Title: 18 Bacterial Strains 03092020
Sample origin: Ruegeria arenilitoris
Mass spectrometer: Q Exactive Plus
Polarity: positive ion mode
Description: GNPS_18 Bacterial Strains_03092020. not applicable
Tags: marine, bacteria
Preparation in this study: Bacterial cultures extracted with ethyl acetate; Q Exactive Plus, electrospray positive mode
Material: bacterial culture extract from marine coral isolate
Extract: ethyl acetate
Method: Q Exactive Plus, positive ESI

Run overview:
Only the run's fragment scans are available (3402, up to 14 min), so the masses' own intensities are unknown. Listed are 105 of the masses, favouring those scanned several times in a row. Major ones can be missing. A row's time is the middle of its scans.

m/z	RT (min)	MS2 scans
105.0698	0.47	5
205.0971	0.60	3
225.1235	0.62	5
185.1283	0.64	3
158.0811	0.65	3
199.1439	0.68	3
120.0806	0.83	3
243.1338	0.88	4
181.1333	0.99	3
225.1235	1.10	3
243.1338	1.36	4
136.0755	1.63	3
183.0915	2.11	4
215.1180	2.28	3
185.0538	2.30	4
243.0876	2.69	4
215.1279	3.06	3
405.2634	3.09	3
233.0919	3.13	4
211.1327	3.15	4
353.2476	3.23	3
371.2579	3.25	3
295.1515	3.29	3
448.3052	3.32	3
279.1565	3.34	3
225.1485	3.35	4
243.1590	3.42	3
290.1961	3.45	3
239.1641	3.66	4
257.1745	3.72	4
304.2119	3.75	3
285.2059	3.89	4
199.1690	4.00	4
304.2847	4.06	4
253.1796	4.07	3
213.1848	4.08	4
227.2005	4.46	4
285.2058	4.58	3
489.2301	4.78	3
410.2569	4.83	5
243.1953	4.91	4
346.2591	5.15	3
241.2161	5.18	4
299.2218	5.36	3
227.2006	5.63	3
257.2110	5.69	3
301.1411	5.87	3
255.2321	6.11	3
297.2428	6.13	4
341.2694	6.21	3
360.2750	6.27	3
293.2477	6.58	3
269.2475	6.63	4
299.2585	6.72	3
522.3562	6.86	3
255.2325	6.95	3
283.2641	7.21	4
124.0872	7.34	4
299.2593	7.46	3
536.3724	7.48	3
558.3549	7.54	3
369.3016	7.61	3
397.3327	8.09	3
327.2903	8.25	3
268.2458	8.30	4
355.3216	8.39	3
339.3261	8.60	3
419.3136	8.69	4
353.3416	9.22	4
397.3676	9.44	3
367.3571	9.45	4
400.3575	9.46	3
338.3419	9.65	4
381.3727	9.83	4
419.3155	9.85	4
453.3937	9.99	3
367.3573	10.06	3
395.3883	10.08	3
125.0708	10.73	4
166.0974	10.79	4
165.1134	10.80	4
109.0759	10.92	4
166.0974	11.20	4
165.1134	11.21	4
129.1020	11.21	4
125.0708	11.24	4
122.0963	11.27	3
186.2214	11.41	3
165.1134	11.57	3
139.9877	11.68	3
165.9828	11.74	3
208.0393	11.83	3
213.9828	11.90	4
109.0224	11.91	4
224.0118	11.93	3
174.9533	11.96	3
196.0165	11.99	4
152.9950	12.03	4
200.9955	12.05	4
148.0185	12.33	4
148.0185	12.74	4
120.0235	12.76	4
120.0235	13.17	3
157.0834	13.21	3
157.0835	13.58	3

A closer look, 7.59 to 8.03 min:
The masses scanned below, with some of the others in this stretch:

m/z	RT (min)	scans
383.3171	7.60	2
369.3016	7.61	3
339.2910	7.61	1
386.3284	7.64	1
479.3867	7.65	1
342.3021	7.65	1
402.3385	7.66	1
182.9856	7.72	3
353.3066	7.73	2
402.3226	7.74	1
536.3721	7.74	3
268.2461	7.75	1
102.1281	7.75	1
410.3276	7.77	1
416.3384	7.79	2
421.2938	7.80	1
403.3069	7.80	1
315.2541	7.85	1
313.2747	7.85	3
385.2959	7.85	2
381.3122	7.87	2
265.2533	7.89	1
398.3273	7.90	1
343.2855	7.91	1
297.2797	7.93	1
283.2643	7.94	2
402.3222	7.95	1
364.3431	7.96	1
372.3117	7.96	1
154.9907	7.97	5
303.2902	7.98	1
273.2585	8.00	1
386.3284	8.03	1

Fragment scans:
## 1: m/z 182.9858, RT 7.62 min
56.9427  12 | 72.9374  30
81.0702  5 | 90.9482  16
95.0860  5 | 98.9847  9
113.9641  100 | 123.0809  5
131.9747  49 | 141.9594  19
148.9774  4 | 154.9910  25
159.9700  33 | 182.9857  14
Reads as inorganic or metal-containing ion. A better scan would help confirm this.

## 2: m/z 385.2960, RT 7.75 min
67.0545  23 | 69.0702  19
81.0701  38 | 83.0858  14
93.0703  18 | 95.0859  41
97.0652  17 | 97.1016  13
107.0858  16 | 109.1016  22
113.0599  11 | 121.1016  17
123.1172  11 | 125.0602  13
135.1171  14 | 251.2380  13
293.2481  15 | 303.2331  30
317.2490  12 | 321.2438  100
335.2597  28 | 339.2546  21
Ion formula C22H41O5+; adduct and structure open.
Peak assignments:
- 339.2546 C20H35O4+
- 335.2597 C21H35O3+
- 321.2438 C20H33O3+
- 317.2490 C21H33O2+
- 303.2331 C20H31O2+
- 293.2481 C19H33O2+
- 251.2380 C17H31O+
- 135.1171 C10H15+
- 125.0602 C7H9O2+
- 123.1172 C9H15+
- 121.1016 C9H13+
- 113.0599 C6H9O2+
- 109.1016 C8H13+
- 107.0858 C8H11+
- 97.1016 C7H13+
- 97.0652 C6H9O+
- 95.0859 C7H11+
- 93.0703 C7H9+
- 83.0858 C6H11+
- 81.0701 C6H9+
- 69.0702 C5H9+
- 67.0545 C5H7+

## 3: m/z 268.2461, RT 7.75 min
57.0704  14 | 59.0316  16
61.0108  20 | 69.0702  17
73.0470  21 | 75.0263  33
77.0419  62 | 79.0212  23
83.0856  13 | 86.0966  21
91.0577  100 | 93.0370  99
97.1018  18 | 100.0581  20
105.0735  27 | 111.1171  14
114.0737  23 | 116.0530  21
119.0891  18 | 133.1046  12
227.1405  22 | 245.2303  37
Small ions: 57.0704 C4H9+.

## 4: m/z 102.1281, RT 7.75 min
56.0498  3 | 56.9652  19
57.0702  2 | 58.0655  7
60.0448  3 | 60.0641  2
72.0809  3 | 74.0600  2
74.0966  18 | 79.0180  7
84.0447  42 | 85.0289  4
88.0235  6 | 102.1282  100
Ion formula C6H16N+; adduct and structure open.

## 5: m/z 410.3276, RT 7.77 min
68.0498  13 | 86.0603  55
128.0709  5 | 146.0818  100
Best ion formula, uncertain: C24H44NO4+.
Peak assignments:
- 146.0818 C6H12NO3+
- 128.0709 C6H10NO2+
- 86.0603 C4H8NO+
- 68.0498 C4H6N+

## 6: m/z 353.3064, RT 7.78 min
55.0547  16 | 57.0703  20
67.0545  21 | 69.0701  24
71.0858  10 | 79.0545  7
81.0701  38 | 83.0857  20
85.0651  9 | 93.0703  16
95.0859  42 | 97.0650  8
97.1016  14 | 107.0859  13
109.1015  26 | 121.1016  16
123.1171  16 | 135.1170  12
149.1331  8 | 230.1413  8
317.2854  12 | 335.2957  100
Ion formula C22H41O3+; adduct and structure open.
Peak assignments:
- 335.2957 C22H39O2+
- 317.2854 C22H37O+
- 149.1331 C11H17+
- 135.1170 C10H15+
- 123.1171 C9H15+
- 121.1016 C9H13+
- 109.1015 C8H13+
- 107.0859 C8H11+
- 97.1016 C7H13+
- 97.0650 C6H9O+
- 95.0859 C7H11+
- 93.0703 C7H9+
- 85.0651 C5H9O+
- 83.0857 C6H11+
- 81.0701 C6H9+
- 79.0545 C6H7+
- 71.0858 C5H11+
- 69.0701 C5H9+
- 67.0545 C5H7+
- 57.0703 C4H9+
- 55.0547 C4H7+

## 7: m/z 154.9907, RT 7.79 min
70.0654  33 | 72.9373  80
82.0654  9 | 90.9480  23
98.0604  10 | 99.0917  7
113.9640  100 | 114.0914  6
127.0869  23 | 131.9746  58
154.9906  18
Reads as iron adduct ion (FeC4H7N2O+).

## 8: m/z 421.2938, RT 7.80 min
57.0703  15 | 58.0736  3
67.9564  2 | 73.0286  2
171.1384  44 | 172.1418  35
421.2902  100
Small ions: 171.1384 C10H19O2+, 73.0286 C3H5O2+, 57.0703 C4H9+.

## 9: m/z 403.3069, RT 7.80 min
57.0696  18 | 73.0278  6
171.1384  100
Ion formula C22H43O6+; adduct and structure open.
Ranked candidates for C22H42O6 [M+H]+:
- Triethylene glycol bis(2-ethylhexanoate), CCCCC(CC)C(=O)OCCOCCOCCOC(=O)C(CC)CCCC (0.46)
- CCCCC(CC)C(=O)OC(C)OCCOC(C)OC(=O)C(CC)CCCC (0.03)
- Span 40, CCCCCCCCCCCCCCCC(=O)OCC(O)C1OCC(O)C1O (0.03)
- CCCC(CCC)C(=O)OCCOCCOCCOC(=O)C(CCC)CCC (in silico) (0.03)
- not listed (0.45)
Peak assignments:
- 171.1384 C10H19O2+
- 73.0278 C3H5O2+
- 57.0696 C4H9+

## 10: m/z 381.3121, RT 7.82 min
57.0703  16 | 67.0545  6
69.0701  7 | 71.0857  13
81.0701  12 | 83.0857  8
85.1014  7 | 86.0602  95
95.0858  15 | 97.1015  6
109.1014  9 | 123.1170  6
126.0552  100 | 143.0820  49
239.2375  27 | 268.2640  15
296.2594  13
Candidate ion formulas, none certain: C22H41N2O3+, score 0.57. The first would be C22H40N2O3 as [M+H]+. Under C22H41N2O3+: assigned ions: 296.2594 C18H34NO2+, 268.2640 C17H34NO+, 239.2375 C16H31O+, 143.0820 C6H11N2O2+, 126.0552 C6H8NO2+, 123.1170 C9H15+, 109.1014 C8H13+, 97.1015 C7H13+, 95.0858 C7H11+, 86.0602 C4H8NO+, 85.1014 C6H13+, 83.0857 C6H11+, 81.0701 C6H9+, 71.0857 C5H11+, 69.0701 C5H9+, 67.0545 C5H7+, 57.0703 C4H9+.

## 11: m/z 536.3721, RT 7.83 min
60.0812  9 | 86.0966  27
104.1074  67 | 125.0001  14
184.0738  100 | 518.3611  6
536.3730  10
Level 3: LPC 19:1 | C27H54NO7P | [M+H]+.
Peak assignments:
- 536.3730 C27H55NO7P+ (precursor)
- 518.3611 C27H53NO6P+
- 184.0738 C5H15NO4P+
- 125.0001 C2H6O4P+
- 104.1074 C5H14NO+
- 86.0966 C5H12N+
- 60.0812 C3H10N+

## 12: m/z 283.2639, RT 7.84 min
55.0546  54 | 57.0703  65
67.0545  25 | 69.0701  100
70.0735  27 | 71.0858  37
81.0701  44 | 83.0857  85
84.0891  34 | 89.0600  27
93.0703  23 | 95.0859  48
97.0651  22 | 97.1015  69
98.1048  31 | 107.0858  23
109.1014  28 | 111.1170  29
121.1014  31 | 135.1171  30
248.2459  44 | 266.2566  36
Ion formula C18H35O2+; adduct and structure open.
Peak assignments:
- 135.1171 C10H15+
- 121.1014 C9H13+
- 111.1170 C8H15+
- 109.1014 C8H13+
- 107.0858 C8H11+
- 97.1015 C7H13+
- 97.0651 C6H9O+
- 95.0859 C7H11+
- 93.0703 C7H9+
- 83.0857 C6H11+
- 81.0701 C6H9+
- 71.0858 C5H11+
- 69.0701 C5H9+
- 67.0545 C5H7+
- 57.0703 C4H9+
- 55.0546 C4H7+

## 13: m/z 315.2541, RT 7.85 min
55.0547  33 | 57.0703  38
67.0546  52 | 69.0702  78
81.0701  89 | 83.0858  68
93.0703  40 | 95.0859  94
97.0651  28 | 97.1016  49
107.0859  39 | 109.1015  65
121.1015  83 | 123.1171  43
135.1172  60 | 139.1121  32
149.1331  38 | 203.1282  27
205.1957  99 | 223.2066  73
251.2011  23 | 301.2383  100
C18H35O4+; most likely C18H34O4 as [M+H]+. No structure assigned.
Peak assignments:
- 301.2383 C17H33O4+
- 251.2011 C16H27O2+
- 223.2066 C15H27O+
- 205.1957 C15H25+
- 203.1282 C10H19O4+
- 149.1331 C11H17+
- 139.1121 C9H15O+
- 135.1172 C10H15+
- 123.1171 C9H15+
- 121.1015 C9H13+
- 109.1015 C8H13+
- 107.0859 C8H11+
- 97.1016 C7H13+
- 97.0651 C6H9O+
- 95.0859 C7H11+
- 93.0703 C7H9+
- 83.0858 C6H11+
- 81.0701 C6H9+
- 69.0702 C5H9+
- 67.0546 C5H7+
- 57.0703 C4H9+
- 55.0547 C4H7+

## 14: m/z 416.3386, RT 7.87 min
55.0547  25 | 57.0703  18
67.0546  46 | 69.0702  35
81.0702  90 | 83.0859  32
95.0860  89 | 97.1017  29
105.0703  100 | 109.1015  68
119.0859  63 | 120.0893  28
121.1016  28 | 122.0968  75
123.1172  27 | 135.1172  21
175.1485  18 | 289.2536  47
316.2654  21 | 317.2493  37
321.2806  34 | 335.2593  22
Best ion formula, uncertain: C23H46NO5+. A better scan would help confirm this.
Peak assignments:
- 335.2593 C21H35O3+
- 321.2806 C21H37O2+
- 289.2536 C20H33O+
- 175.1485 C13H19+
- 135.1172 C10H15+
- 123.1172 C9H15+
- 121.1016 C9H13+
- 119.0859 C9H11+
- 109.1015 C8H13+
- 105.0703 C8H9+
- 97.1017 C7H13+
- 95.0860 C7H11+
- 83.0859 C6H11+
- 81.0702 C6H9+
- 69.0702 C5H9+
- 67.0546 C5H7+
- 57.0703 C4H9+
- 55.0547 C4H7+

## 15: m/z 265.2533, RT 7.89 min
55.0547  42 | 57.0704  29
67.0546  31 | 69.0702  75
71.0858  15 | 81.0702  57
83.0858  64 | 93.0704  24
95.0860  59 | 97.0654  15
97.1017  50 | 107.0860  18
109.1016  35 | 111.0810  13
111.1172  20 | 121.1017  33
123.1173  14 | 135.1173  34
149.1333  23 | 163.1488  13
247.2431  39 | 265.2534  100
Ion formula C18H33O+; adduct and structure open. Likely class: Fatty Acyls.
Peak assignments:
- 265.2534 C18H33O+ (precursor)
- 247.2431 C18H31+
- 163.1488 C12H19+
- 149.1333 C11H17+
- 135.1173 C10H15+
- 123.1173 C9H15+
- 121.1017 C9H13+
- 111.1172 C8H15+
- 111.0810 C7H11O+
- 109.1016 C8H13+
- 107.0860 C8H11+
- 97.1017 C7H13+
- 97.0654 C6H9O+
- 95.0860 C7H11+
- 93.0704 C7H9+
- 83.0858 C6H11+
- 81.0702 C6H9+
- 71.0858 C5H11+
- 69.0702 C5H9+
- 67.0546 C5H7+
- 57.0704 C4H9+
- 55.0547 C4H7+

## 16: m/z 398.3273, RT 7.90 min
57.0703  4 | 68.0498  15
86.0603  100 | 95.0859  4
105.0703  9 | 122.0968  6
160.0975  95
Ion formula C23H44NO4+; adduct and structure open. Likely class: Carboxylic acids and derivatives.
Peak assignments:
- 160.0975 C7H14NO3+
- 122.0968 C8H12N+
- 105.0703 C8H9+
- 95.0859 C7H11+
- 86.0603 C4H8NO+
- 68.0498 C4H6N+
- 57.0703 C4H9+

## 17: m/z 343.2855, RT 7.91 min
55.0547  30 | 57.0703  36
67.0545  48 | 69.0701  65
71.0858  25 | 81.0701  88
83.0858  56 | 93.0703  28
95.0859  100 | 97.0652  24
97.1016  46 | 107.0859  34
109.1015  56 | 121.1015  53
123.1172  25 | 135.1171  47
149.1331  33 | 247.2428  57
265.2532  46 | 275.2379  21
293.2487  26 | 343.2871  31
[M+H]+ of C20H38O4; a weak lead is Eicosanedioic acid, O=C(O)CCCCCCCCCCCCCCCCCCC(=O)O or something close to it.
Ranked candidates for C20H38O4 [M+H]+:
- Eicosanedioic acid, O=C(O)CCCCCCCCCCCCCCCCCCC(=O)O (0.42)
- not listed (0.58)
Peak assignments:
- 343.2871 C20H39O4+ (precursor)
- 293.2487 C19H33O2+
- 275.2379 C19H31O+
- 265.2532 C18H33O+
- 247.2428 C18H31+
- 149.1331 C11H17+
- 135.1171 C10H15+
- 123.1172 C9H15+
- 121.1015 C9H13+
- 109.1015 C8H13+
- 107.0859 C8H11+
- 97.1016 C7H13+
- 97.0652 C6H9O+
- 95.0859 C7H11+
- 93.0703 C7H9+
- 83.0858 C6H11+
- 81.0701 C6H9+
- 71.0858 C5H11+
- 69.0701 C5H9+
- 67.0545 C5H7+
- 57.0703 C4H9+
- 55.0547 C4H7+

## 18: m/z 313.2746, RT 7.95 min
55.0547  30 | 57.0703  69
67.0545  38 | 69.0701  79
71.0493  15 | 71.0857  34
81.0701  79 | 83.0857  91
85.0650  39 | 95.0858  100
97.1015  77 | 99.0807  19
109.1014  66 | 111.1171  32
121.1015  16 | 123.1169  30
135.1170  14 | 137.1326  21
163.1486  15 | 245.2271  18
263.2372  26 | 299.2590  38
Ion formula C19H37O3+; adduct and structure open. Likely class: Fatty Acyls.
Peak assignments:
- 299.2590 C18H35O3+
- 263.2372 C18H31O+
- 245.2271 C18H29+
- 163.1486 C12H19+
- 137.1326 C10H17+
- 135.1170 C10H15+
- 123.1169 C9H15+
- 121.1015 C9H13+
- 111.1171 C8H15+
- 109.1014 C8H13+
- 99.0807 C6H11O+
- 97.1015 C7H13+
- 95.0858 C7H11+
- 85.0650 C5H9O+
- 83.0857 C6H11+
- 81.0701 C6H9+
- 71.0857 C5H11+
- 71.0493 C4H7O+
- 69.0701 C5H9+
- 67.0545 C5H7+
- 57.0703 C4H9+
- 55.0547 C4H7+

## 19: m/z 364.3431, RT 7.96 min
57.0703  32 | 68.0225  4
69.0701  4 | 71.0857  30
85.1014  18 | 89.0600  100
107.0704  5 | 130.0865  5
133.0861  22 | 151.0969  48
[M+NH4]+ of C20H42O4; a weak lead is 2-[2-(2-tetradecoxyethoxy)ethoxy]ethanol, CCCCCCCCCCCCCCOCCOCCOCCO or something close to it. Likely class: Organooxygen compounds.
Peak assignments:
- 151.0969 C6H15O4+
- 107.0704 C4H11O3+
- 85.1014 C6H13+
- 71.0857 C5H11+
- 69.0701 C5H9+
- 57.0703 C4H9+

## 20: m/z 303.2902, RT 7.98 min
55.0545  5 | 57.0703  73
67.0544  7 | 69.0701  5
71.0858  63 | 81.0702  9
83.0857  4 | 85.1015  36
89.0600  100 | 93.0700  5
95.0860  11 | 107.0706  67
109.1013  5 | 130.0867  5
[M+H]+ of C18H38O3; a weak lead is 2-(2-tetradecoxyethoxy)ethanol, CCCCCCCCCCCCCCOCCOCCO or something close to it. Likely class: Organooxygen compounds.
Peak assignments:
- 109.1013 C8H13+
- 107.0706 C4H11O3+
- 95.0860 C7H11+
- 93.0700 C7H9+
- 85.1015 C6H13+
- 83.0857 C6H11+
- 81.0702 C6H9+
- 71.0858 C5H11+
- 69.0701 C5H9+
- 67.0544 C5H7+
- 57.0703 C4H9+
- 55.0545 C4H7+

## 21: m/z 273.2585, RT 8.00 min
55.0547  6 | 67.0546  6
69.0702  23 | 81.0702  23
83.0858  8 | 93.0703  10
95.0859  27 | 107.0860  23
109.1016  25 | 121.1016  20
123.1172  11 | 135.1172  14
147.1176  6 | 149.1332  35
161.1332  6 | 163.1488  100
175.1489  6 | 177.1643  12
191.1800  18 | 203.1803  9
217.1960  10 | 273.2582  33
Ion formula C20H33+; adduct and structure open.
Peak assignments:
- 273.2582 C20H33+ (precursor)
- 217.1960 C16H25+
- 203.1803 C15H23+
- 191.1800 C14H23+
- 177.1643 C13H21+
- 175.1489 C13H19+
- 163.1488 C12H19+
- 161.1332 C12H17+
- 149.1332 C11H17+
- 147.1176 C11H15+
- 135.1172 C10H15+
- 123.1172 C9H15+
- 121.1016 C9H13+
- 109.1016 C8H13+
- 107.0860 C8H11+
- 95.0859 C7H11+
- 93.0703 C7H9+
- 83.0858 C6H11+
- 81.0702 C6H9+
- 69.0702 C5H9+
- 67.0546 C5H7+
- 55.0547 C4H7+

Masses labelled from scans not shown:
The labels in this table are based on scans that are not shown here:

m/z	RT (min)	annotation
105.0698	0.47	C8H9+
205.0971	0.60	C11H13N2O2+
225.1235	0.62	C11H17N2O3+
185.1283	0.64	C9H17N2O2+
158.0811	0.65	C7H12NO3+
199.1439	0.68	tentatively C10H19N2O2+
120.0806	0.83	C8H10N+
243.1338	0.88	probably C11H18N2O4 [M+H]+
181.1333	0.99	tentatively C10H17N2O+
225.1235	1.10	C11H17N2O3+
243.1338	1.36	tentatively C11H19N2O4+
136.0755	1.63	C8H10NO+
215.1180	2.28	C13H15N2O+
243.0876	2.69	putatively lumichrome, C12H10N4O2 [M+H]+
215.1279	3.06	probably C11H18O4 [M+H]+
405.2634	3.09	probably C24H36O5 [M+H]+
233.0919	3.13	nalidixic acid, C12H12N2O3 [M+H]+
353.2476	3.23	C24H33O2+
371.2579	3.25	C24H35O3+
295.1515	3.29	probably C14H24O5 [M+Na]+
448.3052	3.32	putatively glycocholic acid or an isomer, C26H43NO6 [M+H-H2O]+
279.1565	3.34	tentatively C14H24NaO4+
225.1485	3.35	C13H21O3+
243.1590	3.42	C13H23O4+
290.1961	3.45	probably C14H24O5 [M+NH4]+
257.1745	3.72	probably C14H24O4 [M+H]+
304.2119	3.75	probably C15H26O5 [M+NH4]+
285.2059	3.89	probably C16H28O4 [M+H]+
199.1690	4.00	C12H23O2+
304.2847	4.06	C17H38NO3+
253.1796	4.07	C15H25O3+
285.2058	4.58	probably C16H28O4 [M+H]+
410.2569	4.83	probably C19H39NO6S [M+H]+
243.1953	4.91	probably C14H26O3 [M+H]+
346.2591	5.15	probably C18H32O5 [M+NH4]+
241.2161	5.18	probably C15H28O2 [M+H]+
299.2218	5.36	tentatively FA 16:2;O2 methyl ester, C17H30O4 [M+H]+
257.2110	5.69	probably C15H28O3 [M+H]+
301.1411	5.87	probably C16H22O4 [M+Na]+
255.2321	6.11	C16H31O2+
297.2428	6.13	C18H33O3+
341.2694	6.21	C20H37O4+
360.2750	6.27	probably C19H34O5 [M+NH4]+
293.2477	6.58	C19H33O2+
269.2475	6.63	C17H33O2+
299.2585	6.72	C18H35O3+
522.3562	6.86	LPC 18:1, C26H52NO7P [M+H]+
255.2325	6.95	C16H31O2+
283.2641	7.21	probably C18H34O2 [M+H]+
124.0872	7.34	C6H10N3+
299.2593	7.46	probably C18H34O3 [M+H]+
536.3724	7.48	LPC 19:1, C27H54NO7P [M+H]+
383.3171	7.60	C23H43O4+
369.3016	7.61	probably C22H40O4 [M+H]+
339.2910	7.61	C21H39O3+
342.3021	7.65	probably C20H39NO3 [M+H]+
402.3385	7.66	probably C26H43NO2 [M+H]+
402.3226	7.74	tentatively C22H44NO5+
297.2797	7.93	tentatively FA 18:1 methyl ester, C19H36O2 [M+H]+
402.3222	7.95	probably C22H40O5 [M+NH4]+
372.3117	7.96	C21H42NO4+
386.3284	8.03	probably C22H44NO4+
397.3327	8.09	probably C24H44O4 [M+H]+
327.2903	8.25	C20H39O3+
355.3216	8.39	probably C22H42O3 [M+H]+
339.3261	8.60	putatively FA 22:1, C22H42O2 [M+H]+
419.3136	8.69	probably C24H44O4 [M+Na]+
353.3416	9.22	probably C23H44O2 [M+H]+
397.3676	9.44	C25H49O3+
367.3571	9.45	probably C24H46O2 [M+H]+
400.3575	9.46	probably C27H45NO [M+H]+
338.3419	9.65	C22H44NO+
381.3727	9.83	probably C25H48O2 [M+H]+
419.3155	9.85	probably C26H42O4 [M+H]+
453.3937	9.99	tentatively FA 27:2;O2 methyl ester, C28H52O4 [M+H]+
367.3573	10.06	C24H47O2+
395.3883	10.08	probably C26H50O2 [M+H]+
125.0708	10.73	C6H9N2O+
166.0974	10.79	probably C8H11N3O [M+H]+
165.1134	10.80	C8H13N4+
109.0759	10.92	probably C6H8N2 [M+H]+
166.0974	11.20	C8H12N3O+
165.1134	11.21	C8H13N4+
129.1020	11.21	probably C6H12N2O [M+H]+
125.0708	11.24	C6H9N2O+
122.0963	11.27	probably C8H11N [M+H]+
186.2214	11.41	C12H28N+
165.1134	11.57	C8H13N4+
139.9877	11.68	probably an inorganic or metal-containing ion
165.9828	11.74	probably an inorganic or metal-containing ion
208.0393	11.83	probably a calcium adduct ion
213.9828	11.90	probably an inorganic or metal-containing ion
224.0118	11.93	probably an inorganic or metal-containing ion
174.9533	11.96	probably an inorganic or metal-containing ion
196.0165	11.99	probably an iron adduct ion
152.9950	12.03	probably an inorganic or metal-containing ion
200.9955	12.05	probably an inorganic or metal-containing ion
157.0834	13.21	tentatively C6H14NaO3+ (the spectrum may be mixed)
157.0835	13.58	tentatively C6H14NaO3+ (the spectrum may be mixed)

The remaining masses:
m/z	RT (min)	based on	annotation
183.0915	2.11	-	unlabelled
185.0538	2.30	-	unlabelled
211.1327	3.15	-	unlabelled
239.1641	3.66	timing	probably [M+H-H2O]+ of the molecule that gives 257.1745 (C14H24O4)
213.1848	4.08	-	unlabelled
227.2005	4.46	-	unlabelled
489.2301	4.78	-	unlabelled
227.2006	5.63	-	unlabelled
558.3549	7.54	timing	probably [M+Na]+ of the molecule that gives 536.3724 (LPC 19:1)
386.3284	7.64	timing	probably [M+NH4]+ of the molecule that gives 369.3016 (C22H40O4)
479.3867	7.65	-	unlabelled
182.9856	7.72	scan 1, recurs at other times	probably an inorganic or metal-containing ion (perhaps background, or a peak's tail)
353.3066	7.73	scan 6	C22H41O3+
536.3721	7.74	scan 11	LPC 19:1, C27H54NO7P [M+H]+
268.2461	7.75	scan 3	unlabelled
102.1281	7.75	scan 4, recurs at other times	probably C6H16N+ (perhaps background, or a peak's tail)
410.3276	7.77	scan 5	tentatively C24H44NO4+
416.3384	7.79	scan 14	tentatively C23H46NO5+
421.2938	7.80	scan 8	unlabelled
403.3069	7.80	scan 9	C22H43O6+
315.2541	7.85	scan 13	probably C18H34O4 [M+H]+
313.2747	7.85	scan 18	C19H37O3+
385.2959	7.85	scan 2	C22H41O5+
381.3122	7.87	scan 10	unlabelled
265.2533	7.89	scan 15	C18H33O+
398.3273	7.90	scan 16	C23H44NO4+
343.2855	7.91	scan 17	tentatively Eicosanedioic acid or an isomer, C20H38O4 [M+H]+
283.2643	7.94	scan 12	C18H35O2+
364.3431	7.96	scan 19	tentatively 2-[2-(2-tetradecoxyethoxy)ethoxy]ethanol or an isomer, C20H42O4 [M+NH4]+, usually a lab contaminant
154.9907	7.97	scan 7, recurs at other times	probably an iron adduct ion (perhaps background, or a peak's tail)
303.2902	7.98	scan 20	tentatively 2-(2-tetradecoxyethoxy)ethanol or an isomer, C18H38O3 [M+H]+, usually a lab contaminant
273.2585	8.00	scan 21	C20H33+
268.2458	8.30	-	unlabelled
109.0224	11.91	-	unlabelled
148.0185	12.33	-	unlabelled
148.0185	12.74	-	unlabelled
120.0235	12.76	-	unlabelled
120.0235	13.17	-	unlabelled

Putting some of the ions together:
- At 3.72 min, 2 masses probably come from one molecule, C14H24O4: 257.1745 [M+H]+ and 239.1641 [M+H-H2O]+.
- At 7.48 min, 2 masses probably come from one molecule, LPC 19:1 (C27H54NO7P): 536.3724 [M+H]+ and 558.3549 [M+Na]+.
- At 7.61 min, 2 masses probably come from one molecule, C22H40O4: 369.3016 [M+H]+ and 386.3284 [M+NH4]+.